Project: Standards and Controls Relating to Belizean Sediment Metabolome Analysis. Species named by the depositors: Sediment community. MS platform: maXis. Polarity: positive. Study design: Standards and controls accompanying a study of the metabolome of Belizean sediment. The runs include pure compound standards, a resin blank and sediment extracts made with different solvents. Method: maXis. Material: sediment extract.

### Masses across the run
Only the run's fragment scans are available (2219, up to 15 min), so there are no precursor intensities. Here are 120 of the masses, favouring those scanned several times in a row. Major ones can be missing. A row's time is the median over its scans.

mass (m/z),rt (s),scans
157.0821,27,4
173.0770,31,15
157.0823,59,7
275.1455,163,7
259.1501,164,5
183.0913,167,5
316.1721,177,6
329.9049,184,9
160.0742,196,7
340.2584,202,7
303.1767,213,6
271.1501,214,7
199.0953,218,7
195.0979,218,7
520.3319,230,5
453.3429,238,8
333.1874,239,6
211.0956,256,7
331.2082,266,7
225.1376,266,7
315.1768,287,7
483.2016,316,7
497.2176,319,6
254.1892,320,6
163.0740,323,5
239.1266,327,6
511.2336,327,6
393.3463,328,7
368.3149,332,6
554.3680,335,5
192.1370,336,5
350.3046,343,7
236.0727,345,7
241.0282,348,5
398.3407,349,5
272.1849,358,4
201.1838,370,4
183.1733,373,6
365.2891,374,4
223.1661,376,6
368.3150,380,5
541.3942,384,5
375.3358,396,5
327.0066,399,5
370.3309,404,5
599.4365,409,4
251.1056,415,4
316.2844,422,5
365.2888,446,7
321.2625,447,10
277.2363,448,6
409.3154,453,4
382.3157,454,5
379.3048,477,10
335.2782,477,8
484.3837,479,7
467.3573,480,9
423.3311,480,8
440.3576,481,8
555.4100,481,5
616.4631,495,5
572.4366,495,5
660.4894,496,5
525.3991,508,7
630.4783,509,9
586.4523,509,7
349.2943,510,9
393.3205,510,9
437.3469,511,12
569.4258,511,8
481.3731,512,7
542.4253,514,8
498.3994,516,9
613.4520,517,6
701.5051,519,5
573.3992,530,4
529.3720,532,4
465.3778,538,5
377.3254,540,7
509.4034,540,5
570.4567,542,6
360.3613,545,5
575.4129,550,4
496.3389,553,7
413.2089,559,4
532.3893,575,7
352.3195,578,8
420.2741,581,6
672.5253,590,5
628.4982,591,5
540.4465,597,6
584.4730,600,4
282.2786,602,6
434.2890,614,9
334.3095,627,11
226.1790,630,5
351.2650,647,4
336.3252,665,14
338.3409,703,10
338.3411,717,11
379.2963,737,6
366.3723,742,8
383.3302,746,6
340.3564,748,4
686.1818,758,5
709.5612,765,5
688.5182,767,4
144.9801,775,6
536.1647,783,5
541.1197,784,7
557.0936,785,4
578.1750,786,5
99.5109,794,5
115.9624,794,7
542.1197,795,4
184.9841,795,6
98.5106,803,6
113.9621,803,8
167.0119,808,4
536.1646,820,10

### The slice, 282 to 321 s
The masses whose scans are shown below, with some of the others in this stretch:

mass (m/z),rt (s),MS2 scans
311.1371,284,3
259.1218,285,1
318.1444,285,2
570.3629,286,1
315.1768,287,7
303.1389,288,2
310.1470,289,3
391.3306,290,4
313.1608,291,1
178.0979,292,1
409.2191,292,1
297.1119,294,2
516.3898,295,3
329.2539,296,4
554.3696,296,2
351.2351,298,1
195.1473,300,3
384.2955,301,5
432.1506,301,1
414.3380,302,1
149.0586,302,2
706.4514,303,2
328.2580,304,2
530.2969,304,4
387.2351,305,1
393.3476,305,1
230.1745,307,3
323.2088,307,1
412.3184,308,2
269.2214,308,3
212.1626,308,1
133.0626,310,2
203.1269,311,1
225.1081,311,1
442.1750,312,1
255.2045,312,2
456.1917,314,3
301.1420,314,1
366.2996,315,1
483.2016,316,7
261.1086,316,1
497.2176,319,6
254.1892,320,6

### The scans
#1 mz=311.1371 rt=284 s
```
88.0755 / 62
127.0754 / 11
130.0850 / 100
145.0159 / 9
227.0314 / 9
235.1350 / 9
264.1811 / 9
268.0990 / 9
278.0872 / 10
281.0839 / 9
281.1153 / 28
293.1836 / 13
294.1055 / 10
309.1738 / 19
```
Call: Low-mass fragments fit 88.0755 C4H10NO+. No confident formula. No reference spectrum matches.

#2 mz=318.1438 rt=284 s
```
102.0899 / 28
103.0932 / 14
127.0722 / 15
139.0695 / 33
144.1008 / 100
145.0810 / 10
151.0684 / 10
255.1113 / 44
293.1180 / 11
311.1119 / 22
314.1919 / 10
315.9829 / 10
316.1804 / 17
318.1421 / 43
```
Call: Low-mass fragments fit 144.1008 C7H14NO2+. No confident formula. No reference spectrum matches.

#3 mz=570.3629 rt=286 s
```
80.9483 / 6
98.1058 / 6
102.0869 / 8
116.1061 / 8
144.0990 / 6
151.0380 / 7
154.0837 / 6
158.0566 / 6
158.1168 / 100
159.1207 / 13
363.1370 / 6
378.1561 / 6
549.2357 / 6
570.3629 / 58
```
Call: Low-mass fragments fit 158.1168 C8H16NO2+, 116.1061 C6H14NO+. No confident formula. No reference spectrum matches.

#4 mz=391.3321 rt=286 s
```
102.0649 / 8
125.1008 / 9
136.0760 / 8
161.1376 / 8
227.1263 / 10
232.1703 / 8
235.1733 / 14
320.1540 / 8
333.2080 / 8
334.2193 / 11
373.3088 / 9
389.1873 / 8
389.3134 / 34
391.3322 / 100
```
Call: Low-mass fragments fit 102.0649 C3H8N3O+. No confident formula. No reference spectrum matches.

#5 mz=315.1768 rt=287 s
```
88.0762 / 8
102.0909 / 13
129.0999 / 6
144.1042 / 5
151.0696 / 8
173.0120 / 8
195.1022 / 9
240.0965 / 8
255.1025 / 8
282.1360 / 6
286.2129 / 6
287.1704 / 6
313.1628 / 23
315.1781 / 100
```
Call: Low-mass fragments fit 102.0909 C5H12NO+. No confident formula. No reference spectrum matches.

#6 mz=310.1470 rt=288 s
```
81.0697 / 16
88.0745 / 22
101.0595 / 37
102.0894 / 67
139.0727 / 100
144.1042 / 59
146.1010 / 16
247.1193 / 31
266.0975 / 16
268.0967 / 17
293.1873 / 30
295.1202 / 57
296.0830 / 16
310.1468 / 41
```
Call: Low-mass fragments fit 101.0595 C5H9O2+, 88.0745 C4H10NO+, 81.0697 C6H9+. No confident formula. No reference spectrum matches.

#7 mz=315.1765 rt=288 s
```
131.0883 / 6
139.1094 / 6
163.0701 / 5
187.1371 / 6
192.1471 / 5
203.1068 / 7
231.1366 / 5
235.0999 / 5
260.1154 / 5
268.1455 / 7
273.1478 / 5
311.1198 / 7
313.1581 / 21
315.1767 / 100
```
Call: No confident formula. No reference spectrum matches.

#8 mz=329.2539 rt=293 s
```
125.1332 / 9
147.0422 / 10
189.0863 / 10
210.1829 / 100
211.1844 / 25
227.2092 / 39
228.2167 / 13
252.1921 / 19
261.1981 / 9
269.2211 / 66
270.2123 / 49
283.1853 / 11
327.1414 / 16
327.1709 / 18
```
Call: No confident formula. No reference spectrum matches.

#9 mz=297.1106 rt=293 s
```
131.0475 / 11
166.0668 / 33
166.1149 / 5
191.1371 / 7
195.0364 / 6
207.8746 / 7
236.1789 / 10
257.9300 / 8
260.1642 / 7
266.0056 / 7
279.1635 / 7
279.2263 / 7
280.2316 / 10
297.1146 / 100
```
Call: No confident formula. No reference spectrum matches.

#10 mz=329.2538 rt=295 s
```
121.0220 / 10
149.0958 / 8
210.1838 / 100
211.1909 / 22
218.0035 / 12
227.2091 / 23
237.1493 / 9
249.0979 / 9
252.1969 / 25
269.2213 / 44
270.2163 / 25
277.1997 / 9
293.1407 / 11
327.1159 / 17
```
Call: Formula candidates: C16H33N4O3+ 0.13. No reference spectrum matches.

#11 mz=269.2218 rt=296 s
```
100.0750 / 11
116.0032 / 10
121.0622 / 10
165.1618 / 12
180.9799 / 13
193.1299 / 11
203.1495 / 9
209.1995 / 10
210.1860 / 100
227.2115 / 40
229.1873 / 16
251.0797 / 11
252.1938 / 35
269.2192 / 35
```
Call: Best ion formula, uncertain: C15H29N2O2+.

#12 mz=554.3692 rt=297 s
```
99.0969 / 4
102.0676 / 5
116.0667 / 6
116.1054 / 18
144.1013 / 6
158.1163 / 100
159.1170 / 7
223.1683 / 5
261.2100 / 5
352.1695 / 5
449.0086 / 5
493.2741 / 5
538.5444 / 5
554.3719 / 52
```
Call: Low-mass fragments fit 158.1163 C8H16NO2+, 144.1013 C7H14NO2+. No confident formula. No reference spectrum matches.

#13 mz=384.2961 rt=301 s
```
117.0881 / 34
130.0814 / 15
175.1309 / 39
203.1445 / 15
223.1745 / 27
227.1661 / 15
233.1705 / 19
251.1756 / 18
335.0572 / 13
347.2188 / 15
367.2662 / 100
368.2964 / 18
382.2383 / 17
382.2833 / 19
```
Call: No confident formula. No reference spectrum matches.

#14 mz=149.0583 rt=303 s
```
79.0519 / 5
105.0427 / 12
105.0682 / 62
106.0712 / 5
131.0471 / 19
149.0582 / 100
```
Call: C9H9O2+; most likely C9H8O2 as [M+H]+. No structure assigned. Estimated probability 0.74.
Peaks: 149.0582 = C9H9O2+ precursor | 105.0682 = C8H9+ (CO2 lost)

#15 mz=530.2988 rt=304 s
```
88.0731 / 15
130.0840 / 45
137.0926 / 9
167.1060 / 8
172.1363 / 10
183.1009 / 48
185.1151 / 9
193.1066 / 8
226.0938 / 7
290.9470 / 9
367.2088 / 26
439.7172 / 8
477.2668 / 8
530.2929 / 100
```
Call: Low-mass fragments fit 167.1060 C10H15O2+. No confident formula. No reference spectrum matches.

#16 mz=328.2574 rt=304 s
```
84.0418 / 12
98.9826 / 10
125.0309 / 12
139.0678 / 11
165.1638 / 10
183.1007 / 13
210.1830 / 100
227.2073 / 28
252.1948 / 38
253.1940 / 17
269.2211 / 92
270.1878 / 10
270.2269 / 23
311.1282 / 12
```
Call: No confident formula. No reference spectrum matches.

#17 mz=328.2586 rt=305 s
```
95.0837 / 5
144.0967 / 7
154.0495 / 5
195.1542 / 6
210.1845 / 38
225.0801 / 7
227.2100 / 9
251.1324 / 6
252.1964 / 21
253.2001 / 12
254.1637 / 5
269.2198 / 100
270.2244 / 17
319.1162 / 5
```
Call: Best ion formula, uncertain: C17H34N3O3+. Estimated probability 0.57.
Peaks: 269.2198 = C15H29N2O2+ (C2H5NO lost) | 227.2100 = C13H27N2O+ (C4H7NO2 lost) | 210.1845 = C13H24NO+ (C4H10N2O2 lost) | 154.0495 = C7H8NO3+

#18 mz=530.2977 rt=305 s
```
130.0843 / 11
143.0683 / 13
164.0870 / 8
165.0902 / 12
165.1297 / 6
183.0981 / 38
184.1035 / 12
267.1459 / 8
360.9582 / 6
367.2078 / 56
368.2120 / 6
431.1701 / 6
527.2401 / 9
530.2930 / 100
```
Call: Low-mass fragments fit 165.0902 C10H13O2+. No confident formula. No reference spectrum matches.

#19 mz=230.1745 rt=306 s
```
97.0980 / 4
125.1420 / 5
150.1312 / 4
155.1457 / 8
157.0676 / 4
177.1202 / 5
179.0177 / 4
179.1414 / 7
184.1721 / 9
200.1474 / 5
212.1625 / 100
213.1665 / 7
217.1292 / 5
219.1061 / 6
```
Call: C12H24NO3+; most likely C12H23NO3 as [M+H]+. No structure assigned. Estimated probability 0.73.
Peaks: 212.1625 = C12H22NO2+ (H2O lost)

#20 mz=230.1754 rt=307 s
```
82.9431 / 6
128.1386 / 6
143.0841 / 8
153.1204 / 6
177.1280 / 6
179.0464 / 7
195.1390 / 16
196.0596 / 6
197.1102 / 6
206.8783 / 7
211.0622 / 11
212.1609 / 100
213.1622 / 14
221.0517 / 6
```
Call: Composition C12H24NO3+; not identified further. A better scan would help confirm this.

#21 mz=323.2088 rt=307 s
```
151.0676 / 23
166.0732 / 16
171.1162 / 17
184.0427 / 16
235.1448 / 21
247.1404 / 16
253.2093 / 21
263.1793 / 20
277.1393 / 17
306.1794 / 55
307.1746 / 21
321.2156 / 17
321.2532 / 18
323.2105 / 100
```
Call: Low-mass fragments fit 171.1162 C13H15+. No confident formula. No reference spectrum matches.

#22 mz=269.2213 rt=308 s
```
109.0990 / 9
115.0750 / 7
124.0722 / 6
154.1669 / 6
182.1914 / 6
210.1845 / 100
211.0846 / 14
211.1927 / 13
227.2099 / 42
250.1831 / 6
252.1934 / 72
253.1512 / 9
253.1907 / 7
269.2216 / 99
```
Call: Best ion formula, uncertain: C15H29N2O2+. Estimated probability 0.57.
Peaks: 269.2216 = C15H29N2O2+ precursor | 252.1934 = C15H26NO2+ (NH3 lost) | 227.2099 = C13H27N2O+ (C2H2O lost) | 210.1845 = C13H24NO+ (C2H5NO lost) | 115.0750 = C6H11O2+ (C9H18N2 lost)

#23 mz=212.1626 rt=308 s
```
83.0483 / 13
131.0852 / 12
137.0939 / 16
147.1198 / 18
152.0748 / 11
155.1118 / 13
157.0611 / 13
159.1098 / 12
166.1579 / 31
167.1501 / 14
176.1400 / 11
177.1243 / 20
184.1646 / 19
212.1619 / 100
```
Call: Precursor loses H2O + NH3 to 177.1243, 2 H2O to 176.1400. Low-mass fragments fit 166.1579 C11H20N+. No confident formula. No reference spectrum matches.

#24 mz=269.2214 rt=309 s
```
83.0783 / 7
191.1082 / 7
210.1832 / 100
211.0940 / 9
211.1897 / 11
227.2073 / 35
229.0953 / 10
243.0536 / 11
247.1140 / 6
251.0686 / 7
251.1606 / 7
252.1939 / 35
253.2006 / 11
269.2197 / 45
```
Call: C15H29N2O2+; most likely C15H28N2O2 as [M+H]+. No structure assigned. Estimated probability 0.79.
Peaks: 269.2197 = C15H29N2O2+ precursor | 252.1939 = C15H26NO2+ (NH3 lost) | 210.1832 = C13H24NO+ (C2H5NO lost)

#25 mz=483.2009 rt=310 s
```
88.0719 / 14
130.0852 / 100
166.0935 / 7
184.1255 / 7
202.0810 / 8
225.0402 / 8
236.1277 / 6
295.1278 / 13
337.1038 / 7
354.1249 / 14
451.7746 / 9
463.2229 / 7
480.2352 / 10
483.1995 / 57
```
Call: [M+H]+ of C28H26N4O4; a weak lead is 7-Hydroxystaurosporine, CNC1CC2OC(C)(C1OC)n1c3ccccc3c3c4c(c5c6ccccc6n2c5c31)C(=O)NC4O or something close to it. Estimated probability 0.70. Class: Indoles and derivatives. A better scan would help confirm this.
Peaks: 483.1995 = C28H27N4O4+ precursor | 354.1249 = C27H16N+ | 202.0810 = C7H12N3O4+ | 130.0852 = C6H12NO2+

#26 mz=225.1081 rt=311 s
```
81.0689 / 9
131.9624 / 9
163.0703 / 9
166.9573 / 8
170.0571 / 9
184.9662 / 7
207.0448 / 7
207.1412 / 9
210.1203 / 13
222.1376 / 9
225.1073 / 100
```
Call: Best ion formula, uncertain: C10H18NaO4+. This ion alone may not settle the call.

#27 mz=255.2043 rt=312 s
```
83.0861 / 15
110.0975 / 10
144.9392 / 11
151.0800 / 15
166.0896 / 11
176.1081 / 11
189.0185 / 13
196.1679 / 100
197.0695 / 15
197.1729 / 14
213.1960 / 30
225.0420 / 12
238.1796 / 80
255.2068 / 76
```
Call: No confident formula. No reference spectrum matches.

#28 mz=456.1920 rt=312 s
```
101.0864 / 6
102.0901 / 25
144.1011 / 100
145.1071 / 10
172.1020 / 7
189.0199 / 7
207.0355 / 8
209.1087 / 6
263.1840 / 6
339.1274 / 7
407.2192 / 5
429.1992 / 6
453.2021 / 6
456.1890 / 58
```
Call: C24H27FN3O5+; most likely C24H26FN3O5 as [M+H]+. No structure assigned. Estimated probability 0.74. Class: Quinolines and derivatives.
Peaks: 456.1890 = C24H27FN3O5+ precursor | 339.1274 = C23H16FN2+ | 144.1011 = C7H14NO2+ | 102.0901 = C5H12NO+
Possible structures for C24H26FN3O5 [M+H]+ (probability): C[N+](C)(C)CC(CC(=O)[O-])OC(=O)c1cn(C2CC2)c2cc(-n3cccc3)c(F)cc2c1=O (in silico) 20% | not listed 80%

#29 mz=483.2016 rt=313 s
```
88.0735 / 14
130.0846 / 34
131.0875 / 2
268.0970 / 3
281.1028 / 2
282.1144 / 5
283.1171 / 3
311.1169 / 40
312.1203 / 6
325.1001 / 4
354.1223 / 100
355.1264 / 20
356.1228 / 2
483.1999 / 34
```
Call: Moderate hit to 7-Hydroxystaurosporine, CNC1CC2OC(C)(C1OC)n1c3ccccc3c3c4c(c5c6ccccc6n2c5c31)C(=O)NC4O; C28H26N4O4 as [M+H]+. The formula is firmer than the structure.
Peaks: 483.1999 = C28H27N4O4+ precursor | 311.1169 = C21H15N2O+ (C7H12N2O3 lost) | 283.1171 = C15H15N4O2+ | 130.0846 = C6H12NO2+

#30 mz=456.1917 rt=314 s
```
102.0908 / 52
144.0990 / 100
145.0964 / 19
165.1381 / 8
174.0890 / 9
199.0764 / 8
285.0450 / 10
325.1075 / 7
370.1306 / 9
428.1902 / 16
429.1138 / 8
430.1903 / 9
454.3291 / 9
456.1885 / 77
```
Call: Best ion formula, uncertain: C24H27FN3O5+. A better scan would help confirm this.

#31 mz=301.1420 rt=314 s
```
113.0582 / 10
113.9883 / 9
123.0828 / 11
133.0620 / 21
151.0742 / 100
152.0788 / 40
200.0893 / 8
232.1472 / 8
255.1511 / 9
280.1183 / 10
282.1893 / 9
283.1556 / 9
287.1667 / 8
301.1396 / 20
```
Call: Best ion formula, uncertain: C18H21O4+. A better scan would help confirm this. Estimated probability 0.87.
Peaks: 301.1396 = C18H21O4+ precursor | 151.0742 = C9H11O2+ (C9H10O2 lost) | 113.0582 = C6H9O2+ (C12H12O2 lost)

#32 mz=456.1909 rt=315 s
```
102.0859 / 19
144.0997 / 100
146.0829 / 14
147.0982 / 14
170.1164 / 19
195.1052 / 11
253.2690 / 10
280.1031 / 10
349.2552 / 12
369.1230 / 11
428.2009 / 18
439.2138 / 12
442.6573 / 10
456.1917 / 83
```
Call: Best ion formula, uncertain: C24H27FN3O5+. A better scan would help confirm this.

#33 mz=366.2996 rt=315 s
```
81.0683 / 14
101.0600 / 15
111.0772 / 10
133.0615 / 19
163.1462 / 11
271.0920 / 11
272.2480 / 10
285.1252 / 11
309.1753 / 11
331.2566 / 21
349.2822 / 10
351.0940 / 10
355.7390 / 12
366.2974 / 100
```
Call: Best ion formula, uncertain: C22H40NO3+.

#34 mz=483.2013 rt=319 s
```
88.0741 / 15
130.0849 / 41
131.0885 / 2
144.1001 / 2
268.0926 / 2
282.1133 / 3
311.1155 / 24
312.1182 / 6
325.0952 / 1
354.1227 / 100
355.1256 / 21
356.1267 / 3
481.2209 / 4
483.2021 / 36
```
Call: Likely 7-Hydroxystaurosporine, CNC1CC2OC(C)(C1OC)n1c3ccccc3c3c4c(c5c6ccccc6n2c5c31)C(=O)NC4O or a close isomer (C28H26N4O4, [M+H]+). Estimated probability 0.76.
Peaks: 483.2021 = C28H27N4O4+ precursor | 311.1155 = C21H15N2O+ (C7H12N2O3 lost) | 130.0849 = C6H12NO2+

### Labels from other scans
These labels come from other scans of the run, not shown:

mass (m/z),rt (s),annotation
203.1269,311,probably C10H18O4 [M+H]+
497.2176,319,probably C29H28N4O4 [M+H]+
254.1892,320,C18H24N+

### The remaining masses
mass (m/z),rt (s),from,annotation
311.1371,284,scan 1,unlabelled
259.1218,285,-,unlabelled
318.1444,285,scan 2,unlabelled
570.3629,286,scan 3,unlabelled
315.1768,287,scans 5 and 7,unlabelled
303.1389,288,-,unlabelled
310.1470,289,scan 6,unlabelled
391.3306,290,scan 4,unlabelled
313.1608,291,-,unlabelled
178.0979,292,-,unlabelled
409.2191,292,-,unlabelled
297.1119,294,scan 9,unlabelled
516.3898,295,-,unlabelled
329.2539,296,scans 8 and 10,unlabelled
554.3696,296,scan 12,unlabelled
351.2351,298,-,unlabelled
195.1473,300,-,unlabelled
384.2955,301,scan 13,unlabelled
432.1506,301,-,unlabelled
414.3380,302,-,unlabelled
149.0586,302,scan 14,probably C9H8O2 [M+H]+
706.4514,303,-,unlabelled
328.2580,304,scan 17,tentatively C17H34N3O3+
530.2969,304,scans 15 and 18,unlabelled
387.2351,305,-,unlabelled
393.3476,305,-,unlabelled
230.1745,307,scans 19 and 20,probably C12H23NO3 [M+H]+
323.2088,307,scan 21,unlabelled
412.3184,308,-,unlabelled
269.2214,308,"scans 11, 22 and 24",probably C15H28N2O2 [M+H]+
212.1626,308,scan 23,unlabelled
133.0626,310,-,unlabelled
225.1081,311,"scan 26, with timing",probably [M+Na]+ of the molecule that gives 203.1269 (C10H18O4)
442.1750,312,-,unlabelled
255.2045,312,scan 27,unlabelled
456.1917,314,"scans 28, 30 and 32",probably C24H26FN3O5 [M+H]+
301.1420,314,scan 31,tentatively C18H21O4+
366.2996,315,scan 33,tentatively C22H40NO3+
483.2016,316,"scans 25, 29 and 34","likely 7-Hydroxystaurosporine or an isomer, C28H26N4O4 [M+H]+"
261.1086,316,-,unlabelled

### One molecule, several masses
- At 311 s, 2 masses probably come from one molecule, C10H18O4: 203.1269 [M+H]+ and 225.1081 [M+Na]+.